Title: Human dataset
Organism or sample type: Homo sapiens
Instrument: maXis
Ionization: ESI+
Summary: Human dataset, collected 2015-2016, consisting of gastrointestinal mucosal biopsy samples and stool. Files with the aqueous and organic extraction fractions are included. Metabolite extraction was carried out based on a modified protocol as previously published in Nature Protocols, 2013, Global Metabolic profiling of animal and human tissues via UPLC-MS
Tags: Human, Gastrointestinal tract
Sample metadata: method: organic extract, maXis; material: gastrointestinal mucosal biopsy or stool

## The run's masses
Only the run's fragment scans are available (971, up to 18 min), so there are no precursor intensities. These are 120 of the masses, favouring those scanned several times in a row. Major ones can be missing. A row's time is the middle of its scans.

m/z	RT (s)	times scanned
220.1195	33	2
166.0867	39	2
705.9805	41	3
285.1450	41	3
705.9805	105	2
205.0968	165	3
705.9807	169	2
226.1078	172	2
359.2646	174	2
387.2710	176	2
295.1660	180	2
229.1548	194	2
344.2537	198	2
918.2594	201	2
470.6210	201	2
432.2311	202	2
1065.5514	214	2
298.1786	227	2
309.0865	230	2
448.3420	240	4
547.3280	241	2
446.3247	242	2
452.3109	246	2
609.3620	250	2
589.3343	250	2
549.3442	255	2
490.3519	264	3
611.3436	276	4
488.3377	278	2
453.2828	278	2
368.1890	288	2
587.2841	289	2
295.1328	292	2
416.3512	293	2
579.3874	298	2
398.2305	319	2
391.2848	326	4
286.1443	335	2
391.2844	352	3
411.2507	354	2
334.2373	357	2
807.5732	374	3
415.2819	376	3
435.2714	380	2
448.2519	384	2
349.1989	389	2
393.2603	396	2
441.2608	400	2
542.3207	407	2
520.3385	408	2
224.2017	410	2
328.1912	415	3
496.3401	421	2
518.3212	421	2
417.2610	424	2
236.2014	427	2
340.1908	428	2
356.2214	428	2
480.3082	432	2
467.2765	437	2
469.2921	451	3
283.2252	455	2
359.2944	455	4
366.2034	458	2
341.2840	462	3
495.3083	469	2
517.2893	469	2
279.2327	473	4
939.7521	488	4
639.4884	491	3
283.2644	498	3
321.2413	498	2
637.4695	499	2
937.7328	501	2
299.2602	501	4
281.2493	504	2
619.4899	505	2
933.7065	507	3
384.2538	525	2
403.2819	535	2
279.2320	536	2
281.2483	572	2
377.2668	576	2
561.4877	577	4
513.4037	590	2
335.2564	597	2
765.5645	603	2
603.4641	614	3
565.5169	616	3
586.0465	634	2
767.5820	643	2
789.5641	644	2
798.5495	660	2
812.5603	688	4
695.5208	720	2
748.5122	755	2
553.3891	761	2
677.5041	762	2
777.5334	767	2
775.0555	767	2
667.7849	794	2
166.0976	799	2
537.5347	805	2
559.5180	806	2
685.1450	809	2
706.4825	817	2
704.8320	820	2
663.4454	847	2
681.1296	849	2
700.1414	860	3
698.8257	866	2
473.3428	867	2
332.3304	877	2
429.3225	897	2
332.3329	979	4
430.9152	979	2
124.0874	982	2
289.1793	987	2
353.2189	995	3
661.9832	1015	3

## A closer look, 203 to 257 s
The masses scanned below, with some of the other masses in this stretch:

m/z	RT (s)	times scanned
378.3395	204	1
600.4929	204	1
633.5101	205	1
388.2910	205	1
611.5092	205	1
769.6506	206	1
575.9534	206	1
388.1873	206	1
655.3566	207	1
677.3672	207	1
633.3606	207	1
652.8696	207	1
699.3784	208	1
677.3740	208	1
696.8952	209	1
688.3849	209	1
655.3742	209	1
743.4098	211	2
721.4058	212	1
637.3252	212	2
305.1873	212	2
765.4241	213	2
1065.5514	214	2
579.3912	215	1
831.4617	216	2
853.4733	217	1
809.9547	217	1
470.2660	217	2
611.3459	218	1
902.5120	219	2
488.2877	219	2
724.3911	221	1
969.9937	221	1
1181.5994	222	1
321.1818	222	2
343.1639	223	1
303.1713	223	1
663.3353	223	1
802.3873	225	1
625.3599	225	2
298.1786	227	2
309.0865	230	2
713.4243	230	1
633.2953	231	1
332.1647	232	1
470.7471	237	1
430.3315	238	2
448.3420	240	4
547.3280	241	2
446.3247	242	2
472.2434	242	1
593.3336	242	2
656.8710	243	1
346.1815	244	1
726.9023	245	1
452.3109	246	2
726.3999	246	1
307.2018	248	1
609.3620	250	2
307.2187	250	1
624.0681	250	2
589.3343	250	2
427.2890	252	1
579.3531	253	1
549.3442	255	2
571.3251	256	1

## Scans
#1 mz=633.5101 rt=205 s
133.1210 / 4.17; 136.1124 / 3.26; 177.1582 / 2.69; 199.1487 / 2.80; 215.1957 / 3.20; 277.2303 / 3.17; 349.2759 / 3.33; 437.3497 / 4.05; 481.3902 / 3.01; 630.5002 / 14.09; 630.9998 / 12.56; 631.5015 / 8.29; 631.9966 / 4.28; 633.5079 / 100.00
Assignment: Fragments with one fitting formula: 136.1124 C9H14N+, 133.1210 C7H17O2+.

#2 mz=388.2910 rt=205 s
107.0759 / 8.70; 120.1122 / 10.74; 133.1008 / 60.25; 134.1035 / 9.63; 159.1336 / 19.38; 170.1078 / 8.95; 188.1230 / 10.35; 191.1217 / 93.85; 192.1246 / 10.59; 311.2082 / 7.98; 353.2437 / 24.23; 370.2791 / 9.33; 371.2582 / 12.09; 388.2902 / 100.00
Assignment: Fragments with one fitting formula: 133.1008 C10H13+, 120.1122 C4H14N3O+.

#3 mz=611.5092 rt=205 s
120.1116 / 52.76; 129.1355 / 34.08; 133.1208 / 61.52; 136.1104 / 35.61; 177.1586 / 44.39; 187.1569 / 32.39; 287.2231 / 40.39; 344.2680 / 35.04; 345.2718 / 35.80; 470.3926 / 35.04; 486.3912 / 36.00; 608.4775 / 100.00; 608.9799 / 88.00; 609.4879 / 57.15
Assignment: Fragments with one fitting formula: 133.1208 C7H17O2+, 120.1116 C4H14N3O+.

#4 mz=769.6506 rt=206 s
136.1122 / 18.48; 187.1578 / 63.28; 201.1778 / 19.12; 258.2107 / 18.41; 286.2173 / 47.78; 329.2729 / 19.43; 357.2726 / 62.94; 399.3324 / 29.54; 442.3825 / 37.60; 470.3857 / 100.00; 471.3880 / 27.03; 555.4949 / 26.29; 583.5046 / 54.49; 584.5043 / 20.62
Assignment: Fragments with one fitting formula: 136.1122 C9H14N+.

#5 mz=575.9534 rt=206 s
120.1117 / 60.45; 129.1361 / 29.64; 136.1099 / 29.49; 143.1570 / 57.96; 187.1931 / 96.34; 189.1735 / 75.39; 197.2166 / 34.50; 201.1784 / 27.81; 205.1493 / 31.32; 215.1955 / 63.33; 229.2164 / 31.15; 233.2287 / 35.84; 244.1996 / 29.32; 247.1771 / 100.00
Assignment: Fragments with one fitting formula: 120.1117 C4H14N3O+.

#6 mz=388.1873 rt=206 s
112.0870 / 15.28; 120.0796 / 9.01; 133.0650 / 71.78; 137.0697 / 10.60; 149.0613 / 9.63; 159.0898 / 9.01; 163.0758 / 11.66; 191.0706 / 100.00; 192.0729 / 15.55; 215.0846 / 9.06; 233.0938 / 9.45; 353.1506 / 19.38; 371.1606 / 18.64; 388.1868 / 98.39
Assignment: Ion C20H26N3O5+, likely [M+H]+ of C20H25N3O5; structure open. Estimated probability 0.81.
Assigned peaks: 112.0870 C5H10N3+ | 120.0796 C8H10N+ | 133.0650 C9H9O+ | 137.0697 C7H9N2O+ | 163.0758 C10H11O2+ | 191.0706 C11H11O3+ | 215.0846 C17H11+ | 233.0938 C17H13O+ | 353.1506 C20H21N2O4+ | 371.1606 C20H23N2O5+ | 388.1868 C20H26N3O5+ precursor

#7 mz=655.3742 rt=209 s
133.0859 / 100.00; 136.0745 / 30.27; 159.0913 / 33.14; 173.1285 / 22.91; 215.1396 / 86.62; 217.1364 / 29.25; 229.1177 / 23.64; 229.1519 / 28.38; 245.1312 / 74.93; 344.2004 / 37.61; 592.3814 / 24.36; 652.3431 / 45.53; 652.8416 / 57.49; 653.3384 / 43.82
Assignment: Not annotated.

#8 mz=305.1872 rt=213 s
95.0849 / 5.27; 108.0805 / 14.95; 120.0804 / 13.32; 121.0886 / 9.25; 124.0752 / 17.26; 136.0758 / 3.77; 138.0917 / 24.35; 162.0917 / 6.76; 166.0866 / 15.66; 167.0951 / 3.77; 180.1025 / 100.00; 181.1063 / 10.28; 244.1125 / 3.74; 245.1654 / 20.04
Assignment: Composition C17H25N2O3+; not identified further. Estimated probability 0.98.
Assigned peaks: 95.0849 C7H11+ | 108.0805 C7H10N+ | 120.0804 C8H10N+ | 124.0752 C7H10NO+ | 138.0917 C8H12NO+ | 162.0917 C10H12NO+ | 166.0866 C9H12NO2+ | 180.1025 C10H14NO2+ | 245.1654 C15H21N2O+

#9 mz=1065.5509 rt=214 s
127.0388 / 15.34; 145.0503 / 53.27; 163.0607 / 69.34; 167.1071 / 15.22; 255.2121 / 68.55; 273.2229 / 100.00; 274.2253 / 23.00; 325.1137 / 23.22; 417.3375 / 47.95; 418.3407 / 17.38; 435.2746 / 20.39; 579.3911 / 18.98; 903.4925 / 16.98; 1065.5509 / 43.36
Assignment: Composition C51H85O23+; not identified further. Estimated probability 1.00. Likely class: Steroids and steroid derivatives.
Assigned peaks: 127.0388 C6H7O3+ | 145.0503 C6H9O4+ | 163.0607 C6H11O5+ | 167.1071 C10H15O2+ | 255.2121 C19H27+ | 273.2229 C19H29O+ | 325.1137 C12H21O10+ | 417.3375 C27H45O3+ | 435.2746 C25H39O6+ | 903.4925 C45H75O18+ | 1065.5509 C51H85O23+ precursor

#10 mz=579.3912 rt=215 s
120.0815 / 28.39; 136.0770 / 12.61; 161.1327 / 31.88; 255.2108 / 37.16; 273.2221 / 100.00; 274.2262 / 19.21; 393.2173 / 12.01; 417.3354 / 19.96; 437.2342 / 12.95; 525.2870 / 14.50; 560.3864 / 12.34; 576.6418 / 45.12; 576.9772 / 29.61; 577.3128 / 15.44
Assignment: Precursor loses C6H10O5 to 417.3354. Fragments with one fitting formula: 161.1327 C12H17+, 120.0815 C8H10N+. Possible markers: 120.0815 (phenylalanine immonium).

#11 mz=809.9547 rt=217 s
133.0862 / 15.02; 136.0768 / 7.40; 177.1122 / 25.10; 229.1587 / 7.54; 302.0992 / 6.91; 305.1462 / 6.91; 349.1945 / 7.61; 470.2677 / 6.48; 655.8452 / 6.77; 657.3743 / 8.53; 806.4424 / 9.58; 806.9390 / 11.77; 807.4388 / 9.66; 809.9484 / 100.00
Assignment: No annotation.

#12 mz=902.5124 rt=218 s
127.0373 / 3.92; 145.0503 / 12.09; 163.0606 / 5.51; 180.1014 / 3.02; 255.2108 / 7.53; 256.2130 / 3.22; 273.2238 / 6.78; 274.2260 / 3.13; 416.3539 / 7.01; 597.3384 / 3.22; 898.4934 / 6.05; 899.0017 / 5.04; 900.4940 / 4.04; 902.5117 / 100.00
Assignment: [M+H]+ of C45H75NO17; a weak lead is CC1CCC2(NC1)OC1CC3C4CCC5CC(OC6OC(CO)C(OC7OC(CO)C(O)C(O)C7OC7OC(CO)C(O)C(O)C7O)C(O)C6O)CCC5(C)C4CCC3(C)C1C2C or something close to it. Estimated probability 0.50.
Candidates for C45H75NO17 [M+H]+, with the chance of each: CC1CCC2(NC1)OC1CC3C4CCC5CC(OC6OC(CO)C(OC7OC(CO)C(O)C(O)C7OC7OC(CO)C(O)C(O)C7O)C(O)C6O)CCC5(C)C4CCC3(C)C1C2C: 0.40 | CC1CCC2(NC1)OC1CC3C4CCC5(C)CCC(OC6OC(CO)C(OC7OC(CO)C(O)C(O)C7OC7OC(CO)C(O)C(O)C7O)C(O)C6O)CC5C4CCC3(C)C1C2C: 0.05 | CC1CC(O)C2C(C)C3C(CC4C5CCC6CC(OC7OC(CO)C(OC8OC(CO)C(O)C(O)C8OC8OC(CO)C(O)C(O)C8O)C(O)C7O)CCC6(C)C5CCC43C)N2C1: 0.05 | not listed: 0.50
Assigned peaks: 127.0373 C6H7O3+ | 145.0503 C6H9O4+ | 163.0606 C6H11O5+ | 180.1014 C10H14NO2+ | 255.2108 C19H27+ | 416.3539 C27H46NO2+ | 902.5117 C45H76NO17+ precursor

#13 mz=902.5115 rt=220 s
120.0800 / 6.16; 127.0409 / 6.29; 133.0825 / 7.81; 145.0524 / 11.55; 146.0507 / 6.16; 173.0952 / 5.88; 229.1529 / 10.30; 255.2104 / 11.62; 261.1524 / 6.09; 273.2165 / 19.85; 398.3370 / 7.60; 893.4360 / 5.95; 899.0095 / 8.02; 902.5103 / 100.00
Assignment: Ion C45H76NO17+, likely [M+H]+ of C45H75NO17; structure open.

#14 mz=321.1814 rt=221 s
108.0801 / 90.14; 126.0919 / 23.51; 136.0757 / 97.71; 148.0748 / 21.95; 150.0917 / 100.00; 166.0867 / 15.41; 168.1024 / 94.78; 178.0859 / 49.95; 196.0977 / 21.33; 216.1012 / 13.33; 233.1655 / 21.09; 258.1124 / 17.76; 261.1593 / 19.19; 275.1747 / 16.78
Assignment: Ion C17H25N2O4+, likely [M+H]+ of C17H24N2O4; structure open. This scan alone may not settle the call. Estimated probability 0.86.
Assigned peaks: 108.0801 C7H10N+ | 126.0919 C7H12NO+ | 136.0757 C8H10NO+ | 148.0748 C9H10NO+ | 150.0917 C9H12NO+ | 166.0867 C9H12NO2+ | 168.1024 C9H14NO2+ | 178.0859 C10H12NO2+ | 196.0977 C10H14NO3+ | 216.1012 C13H14NO2+ | 233.1655 C14H21N2O+ | 258.1124 C15H16NO3+ | 261.1593 C15H21N2O2+ | 275.1747 C16H23N2O2+

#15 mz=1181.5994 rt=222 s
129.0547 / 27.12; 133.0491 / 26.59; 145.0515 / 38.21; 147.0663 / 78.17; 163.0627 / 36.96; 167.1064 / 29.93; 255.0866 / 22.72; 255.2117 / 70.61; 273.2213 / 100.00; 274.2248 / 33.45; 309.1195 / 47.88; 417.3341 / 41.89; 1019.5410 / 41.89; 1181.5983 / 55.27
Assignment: Composition C56H93O26+; not identified further. Estimated probability 0.99. Likely class: Steroids and steroid derivatives.
Assigned peaks: 129.0547 C6H9O3+ | 133.0491 C5H9O4+ | 147.0663 C6H11O4+ | 167.1064 C10H15O2+ | 255.0866 C12H15O6+ | 255.2117 C19H27+ | 273.2213 C19H29O+ | 309.1195 C12H21O9+ | 417.3341 C27H45O3+ | 1019.5410 C50H83O21+ | 1181.5983 C56H93O26+ precursor

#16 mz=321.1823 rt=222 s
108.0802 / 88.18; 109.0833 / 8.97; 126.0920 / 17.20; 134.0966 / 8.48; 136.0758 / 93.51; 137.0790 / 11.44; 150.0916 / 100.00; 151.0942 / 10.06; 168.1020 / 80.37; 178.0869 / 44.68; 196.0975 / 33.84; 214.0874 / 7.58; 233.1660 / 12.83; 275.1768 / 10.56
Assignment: Ion C17H25N2O4+, likely [M+H]+ of C17H24N2O4; structure open. Estimated probability 0.89.
Assigned peaks: 108.0802 C7H10N+ | 126.0920 C7H12NO+ | 134.0966 C9H12N+ | 136.0758 C8H10NO+ | 150.0916 C9H12NO+ | 168.1020 C9H14NO2+ | 178.0869 C10H12NO2+ | 196.0975 C10H14NO3+ | 233.1660 C14H21N2O+ | 275.1768 C16H23N2O2+

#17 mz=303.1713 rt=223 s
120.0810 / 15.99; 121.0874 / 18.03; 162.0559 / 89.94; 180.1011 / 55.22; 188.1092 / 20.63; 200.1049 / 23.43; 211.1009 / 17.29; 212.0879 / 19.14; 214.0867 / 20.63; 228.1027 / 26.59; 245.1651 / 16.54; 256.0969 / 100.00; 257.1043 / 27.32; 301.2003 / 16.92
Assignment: Comes out with scan 14, and together they fit one molecule, C17H24N2O4, as [M+H]+ there and [M+H-H2O]+ here. That would make the ion C17H23N2O3+.
Assigned peaks: 120.0810 C8H10N+ | 162.0559 C9H8NO2+ | 180.1011 C10H14NO2+ | 200.1049 C13H14NO+ | 214.0867 C13H12NO2+ | 228.1027 C14H14NO2+ | 245.1651 C15H21N2O+

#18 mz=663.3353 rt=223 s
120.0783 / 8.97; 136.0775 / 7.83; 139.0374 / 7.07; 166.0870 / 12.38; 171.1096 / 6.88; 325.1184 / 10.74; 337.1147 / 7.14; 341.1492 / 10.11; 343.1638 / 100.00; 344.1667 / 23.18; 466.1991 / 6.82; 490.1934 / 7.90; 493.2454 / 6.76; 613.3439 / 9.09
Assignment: Comes out with scan 14, and the two masses fit one molecule, C17H24N2O4, as [M+H]+ there and [2M+Na]+ here. That would make the ion C34H48N4NaO8+.
Assigned peaks: 120.0783 C6H11NNa+ | 166.0870 C9H12NO2+ | 171.1096 C6H16N2NaO2+ | 466.1991 C25H28N3O6+ | 490.1934 C25H29N3NaO6+

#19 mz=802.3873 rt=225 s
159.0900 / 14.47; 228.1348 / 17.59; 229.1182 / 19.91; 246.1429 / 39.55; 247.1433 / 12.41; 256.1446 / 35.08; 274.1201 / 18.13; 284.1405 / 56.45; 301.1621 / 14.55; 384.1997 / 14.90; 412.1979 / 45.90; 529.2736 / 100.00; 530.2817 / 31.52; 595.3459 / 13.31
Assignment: Ion C40H52N9O9+, likely [M+H]+ of C40H51N9O9; structure open. Estimated probability 0.90.
Candidates for C40H51N9O9 [M+H]+, with the chance of each: CC(C)C(NC(=O)C(CCC(N)=O)NC(=O)C(Cc1c[nH]c2ccccc12)NC(=O)C1CCCN1C(=O)C(Cc1c[nH]c2ccccc12)NC(=O)C(N)CO)C(=O)O (in silico): 0.18 | not listed: 0.82
Assigned peaks: 159.0900 C10H11N2+ | 228.1348 C10H18N3O3+ | 256.1446 C15H18N3O+

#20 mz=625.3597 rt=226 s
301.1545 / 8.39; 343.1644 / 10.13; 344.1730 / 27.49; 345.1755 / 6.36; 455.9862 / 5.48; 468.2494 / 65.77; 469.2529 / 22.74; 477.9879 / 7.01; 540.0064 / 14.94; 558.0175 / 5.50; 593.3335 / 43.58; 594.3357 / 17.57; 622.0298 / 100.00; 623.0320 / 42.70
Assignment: Ion C34H49N4O7+, likely [M+H]+ of C34H48N4O7; structure open. Estimated probability 0.92. Likely class: Tetrapyrroles and derivatives.
Assigned peaks: 301.1545 C17H21N2O3+ | 343.1644 C19H23N2O4+ | 344.1730 C22H22N3O+ | 593.3335 C33H45N4O6+

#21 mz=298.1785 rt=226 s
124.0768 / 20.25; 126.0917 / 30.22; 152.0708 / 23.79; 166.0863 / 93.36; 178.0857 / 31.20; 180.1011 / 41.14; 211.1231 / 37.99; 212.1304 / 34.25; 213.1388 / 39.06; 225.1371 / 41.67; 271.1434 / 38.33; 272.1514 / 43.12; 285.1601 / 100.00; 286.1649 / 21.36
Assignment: Fragments with one fitting formula: 124.0768 C7H10NO+.

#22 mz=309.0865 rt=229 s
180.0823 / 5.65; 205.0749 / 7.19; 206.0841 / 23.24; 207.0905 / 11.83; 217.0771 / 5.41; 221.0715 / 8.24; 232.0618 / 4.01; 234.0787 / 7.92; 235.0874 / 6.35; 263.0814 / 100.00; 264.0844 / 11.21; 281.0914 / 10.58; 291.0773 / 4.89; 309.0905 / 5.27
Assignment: Likely Flazin, O=C(O)c1cc2c([nH]c3ccccc32)c(-c2ccc(CO)o2)n1 (C17H12N2O4, [M+H]+). Estimated probability 0.79. Likely class: Harmala alkaloids.
Candidates for C17H12N2O4 [M+H]+, with the chance of each: Flazin, O=C(O)c1cc2c([nH]c3ccccc32)c(-c2ccc(CO)o2)n1: 0.79 | not listed: 0.21
Assigned peaks: 205.0749 C14H9N2+ | 207.0905 C14H11N2+ | 217.0771 C15H9N2+ | 221.0715 C14H9N2O+ | 232.0618 C12H10NO4+ | 235.0874 C15H11N2O+ | 263.0814 C16H11N2O2+ | 281.0914 C16H13N2O3+ | 291.0773 C17H11N2O3+

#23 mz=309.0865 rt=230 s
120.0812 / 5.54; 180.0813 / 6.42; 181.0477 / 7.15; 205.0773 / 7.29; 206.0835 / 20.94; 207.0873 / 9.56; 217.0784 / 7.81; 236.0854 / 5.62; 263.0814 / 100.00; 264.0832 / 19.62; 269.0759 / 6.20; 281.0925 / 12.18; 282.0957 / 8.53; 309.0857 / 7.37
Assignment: Likely Flazin, O=C(O)c1cc2c([nH]c3ccccc32)c(-c2ccc(CO)o2)n1 (C17H12N2O4, [M+H]+). Estimated probability 0.76. Likely class: Harmala alkaloids.
Candidates for C17H12N2O4 [M+H]+, with the chance of each: Flazin, O=C(O)c1cc2c([nH]c3ccccc32)c(-c2ccc(CO)o2)n1: 0.76 | not listed: 0.24
Assigned peaks: 180.0813 C13H10N+ | 181.0477 C9H9O4+ | 205.0773 C14H9N2+ | 263.0814 C16H11N2O2+ | 281.0925 C16H13N2O3+ | 309.0857 C17H13N2O4+ precursor

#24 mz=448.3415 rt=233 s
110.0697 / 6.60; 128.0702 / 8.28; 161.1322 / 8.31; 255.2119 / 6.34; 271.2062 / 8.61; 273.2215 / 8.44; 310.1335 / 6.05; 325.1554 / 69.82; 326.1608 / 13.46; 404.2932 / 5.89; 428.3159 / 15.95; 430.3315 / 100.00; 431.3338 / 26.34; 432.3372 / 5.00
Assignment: Composition C27H46NO4+; not identified further.

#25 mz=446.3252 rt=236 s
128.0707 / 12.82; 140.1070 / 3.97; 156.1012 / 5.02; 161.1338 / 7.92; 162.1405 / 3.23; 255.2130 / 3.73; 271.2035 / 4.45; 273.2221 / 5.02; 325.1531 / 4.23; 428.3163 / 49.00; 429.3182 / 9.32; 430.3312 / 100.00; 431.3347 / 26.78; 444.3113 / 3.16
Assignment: Composition C27H44NO4+; not identified further.

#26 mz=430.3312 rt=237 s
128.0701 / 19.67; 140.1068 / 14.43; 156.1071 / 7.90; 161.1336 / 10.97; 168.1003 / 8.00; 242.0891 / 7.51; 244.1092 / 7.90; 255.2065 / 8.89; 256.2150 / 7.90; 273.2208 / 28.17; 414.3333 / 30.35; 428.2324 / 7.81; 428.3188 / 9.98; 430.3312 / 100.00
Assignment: Ion formula probably C27H44NO3+.

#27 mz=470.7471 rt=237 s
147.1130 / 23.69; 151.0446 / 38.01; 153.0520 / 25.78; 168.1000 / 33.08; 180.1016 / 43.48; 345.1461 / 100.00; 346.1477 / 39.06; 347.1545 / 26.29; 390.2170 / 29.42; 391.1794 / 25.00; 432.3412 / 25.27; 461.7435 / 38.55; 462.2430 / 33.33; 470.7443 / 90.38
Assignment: Unknown.

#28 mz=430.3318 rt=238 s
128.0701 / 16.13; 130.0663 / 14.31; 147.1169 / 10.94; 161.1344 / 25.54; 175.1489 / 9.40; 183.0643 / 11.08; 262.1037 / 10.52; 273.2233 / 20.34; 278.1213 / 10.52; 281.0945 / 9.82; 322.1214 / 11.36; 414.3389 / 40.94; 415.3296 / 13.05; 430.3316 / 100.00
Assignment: Ion formula probably C27H44NO3+.

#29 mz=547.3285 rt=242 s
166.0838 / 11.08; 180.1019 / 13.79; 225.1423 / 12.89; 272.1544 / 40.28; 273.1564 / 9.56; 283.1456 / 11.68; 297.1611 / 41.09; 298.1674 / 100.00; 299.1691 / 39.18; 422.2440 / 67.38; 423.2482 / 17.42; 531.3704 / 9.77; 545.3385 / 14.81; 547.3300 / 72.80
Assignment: Formula candidates: C32H43N4O4+ 0.15.

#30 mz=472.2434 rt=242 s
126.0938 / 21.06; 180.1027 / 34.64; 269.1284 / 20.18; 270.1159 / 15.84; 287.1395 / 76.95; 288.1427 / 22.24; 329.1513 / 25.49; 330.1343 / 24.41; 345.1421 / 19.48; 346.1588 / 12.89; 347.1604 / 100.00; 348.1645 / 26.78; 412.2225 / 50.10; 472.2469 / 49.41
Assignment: Ion C25H34N3O6+, likely [M+H]+ of C25H33N3O6; structure open. Estimated probability 0.84. Likely class: Tetrapyrroles and derivatives.
Assigned peaks: 180.1027 C10H14NO2+ | 269.1284 C16H17N2O2+ | 287.1395 C16H19N2O3+ | 330.1343 C18H20NO5+ | 345.1421 C18H21N2O5+ | 412.2225 C23H30N3O4+ | 472.2469 C25H34N3O6+ precursor

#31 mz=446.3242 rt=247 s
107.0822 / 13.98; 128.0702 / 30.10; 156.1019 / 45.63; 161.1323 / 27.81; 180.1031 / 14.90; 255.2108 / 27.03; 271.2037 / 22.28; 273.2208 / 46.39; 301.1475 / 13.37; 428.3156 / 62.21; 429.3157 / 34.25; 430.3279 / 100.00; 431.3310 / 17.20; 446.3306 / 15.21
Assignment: Ion formula probably C27H44NO4+. Estimated probability 0.71.
Assigned peaks: 128.0702 C6H10NO2+ | 156.1019 C8H14NO2+ | 161.1323 C12H17+ | 180.1031 C10H14NO2+ | 255.2108 C19H27+ | 271.2037 C19H27O+ | 273.2208 C19H29O+ | 428.3156 C27H42NO3+ | 446.3306 C27H44NO4+ precursor

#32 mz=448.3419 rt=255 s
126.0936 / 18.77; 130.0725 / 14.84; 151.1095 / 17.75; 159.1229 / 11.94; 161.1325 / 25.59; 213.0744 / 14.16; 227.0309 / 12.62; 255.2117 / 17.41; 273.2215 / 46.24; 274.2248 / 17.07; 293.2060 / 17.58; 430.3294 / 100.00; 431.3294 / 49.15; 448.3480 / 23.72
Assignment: Composition C27H46NO4+; not identified further.

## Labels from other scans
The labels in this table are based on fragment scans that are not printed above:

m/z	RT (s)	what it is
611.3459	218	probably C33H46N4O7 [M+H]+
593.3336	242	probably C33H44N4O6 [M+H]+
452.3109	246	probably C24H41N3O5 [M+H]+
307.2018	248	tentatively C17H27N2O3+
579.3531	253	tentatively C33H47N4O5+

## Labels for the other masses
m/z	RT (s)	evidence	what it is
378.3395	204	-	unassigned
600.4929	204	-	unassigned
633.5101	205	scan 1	unassigned
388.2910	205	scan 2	unassigned
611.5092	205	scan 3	unassigned
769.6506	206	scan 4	unassigned
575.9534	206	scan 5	unassigned
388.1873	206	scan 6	probably C20H25N3O5 [M+H]+
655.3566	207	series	probably an ethoxylated polymer, in a series with steps of C2H4O
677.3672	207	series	probably an ethoxylated polymer, in a series with steps of C2H4O
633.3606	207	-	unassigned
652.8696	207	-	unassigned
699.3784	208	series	probably an ethoxylated polymer, in a series with steps of C2H4O
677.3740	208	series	probably an ethoxylated polymer, in a series with steps of C2H4O
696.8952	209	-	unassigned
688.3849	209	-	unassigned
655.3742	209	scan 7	unassigned
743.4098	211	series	probably an ethoxylated polymer, in a series with steps of C2H4O
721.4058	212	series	probably an ethoxylated polymer, in a series with steps of C2H4O
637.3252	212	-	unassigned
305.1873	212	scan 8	C17H25N2O3+
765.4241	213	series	probably an ethoxylated polymer, in a series with steps of C2H4O
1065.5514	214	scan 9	C51H85O23+
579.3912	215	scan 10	unassigned
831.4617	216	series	probably an ethoxylated polymer, in a series with steps of C2H4O
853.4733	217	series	probably an ethoxylated polymer, in a series with steps of C2H4O
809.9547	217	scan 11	unassigned
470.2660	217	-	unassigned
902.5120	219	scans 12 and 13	tentatively CC1CCC2(NC1)OC1CC3C4CCC5CC(OC6OC(CO)C(OC7OC(CO)C(O)C(O)C7OC7OC(CO)C(O)C(O)C7O)C(O)C6O)CCC5(C)C4CCC3(C)C1C2C or an isomer, C45H75NO17 [M+H]+
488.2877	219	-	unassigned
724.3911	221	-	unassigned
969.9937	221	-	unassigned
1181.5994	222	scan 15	C56H93O26+
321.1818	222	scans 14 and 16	probably C17H24N2O4 [M+H]+
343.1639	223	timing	probably [M+Na]+ of the molecule that gives 321.1818 (C17H24N2O4)
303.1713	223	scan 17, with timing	probably [M+H-H2O]+ of the molecule that gives 321.1818 (C17H24N2O4)
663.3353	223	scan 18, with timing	probably [2M+Na]+ of the molecule that gives 321.1818 (C17H24N2O4)
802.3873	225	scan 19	probably C40H51N9O9 [M+H]+
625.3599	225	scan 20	probably C34H48N4O7 [M+H]+
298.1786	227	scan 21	unassigned
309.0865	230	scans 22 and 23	likely Flazin, C17H12N2O4 [M+H]+
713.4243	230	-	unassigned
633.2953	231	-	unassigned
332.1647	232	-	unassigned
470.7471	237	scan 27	unassigned
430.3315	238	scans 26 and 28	tentatively C27H44NO3+
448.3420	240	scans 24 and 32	probably C27H46NO4+
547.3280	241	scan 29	unassigned
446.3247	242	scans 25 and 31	probably C27H44NO4+
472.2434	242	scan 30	probably C25H33N3O6 [M+H]+
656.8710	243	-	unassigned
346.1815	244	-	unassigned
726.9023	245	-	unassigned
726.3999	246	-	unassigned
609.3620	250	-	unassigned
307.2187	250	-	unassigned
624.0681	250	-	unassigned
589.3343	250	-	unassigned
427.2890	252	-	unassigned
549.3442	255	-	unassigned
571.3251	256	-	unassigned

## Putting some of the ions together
- At 222 s, 4 masses probably come from one molecule, C17H24N2O4: 321.1818 [M+H]+, 343.1639 [M+Na]+, 303.1713 [M+H-H2O]+ and 663.3353 [2M+Na]+.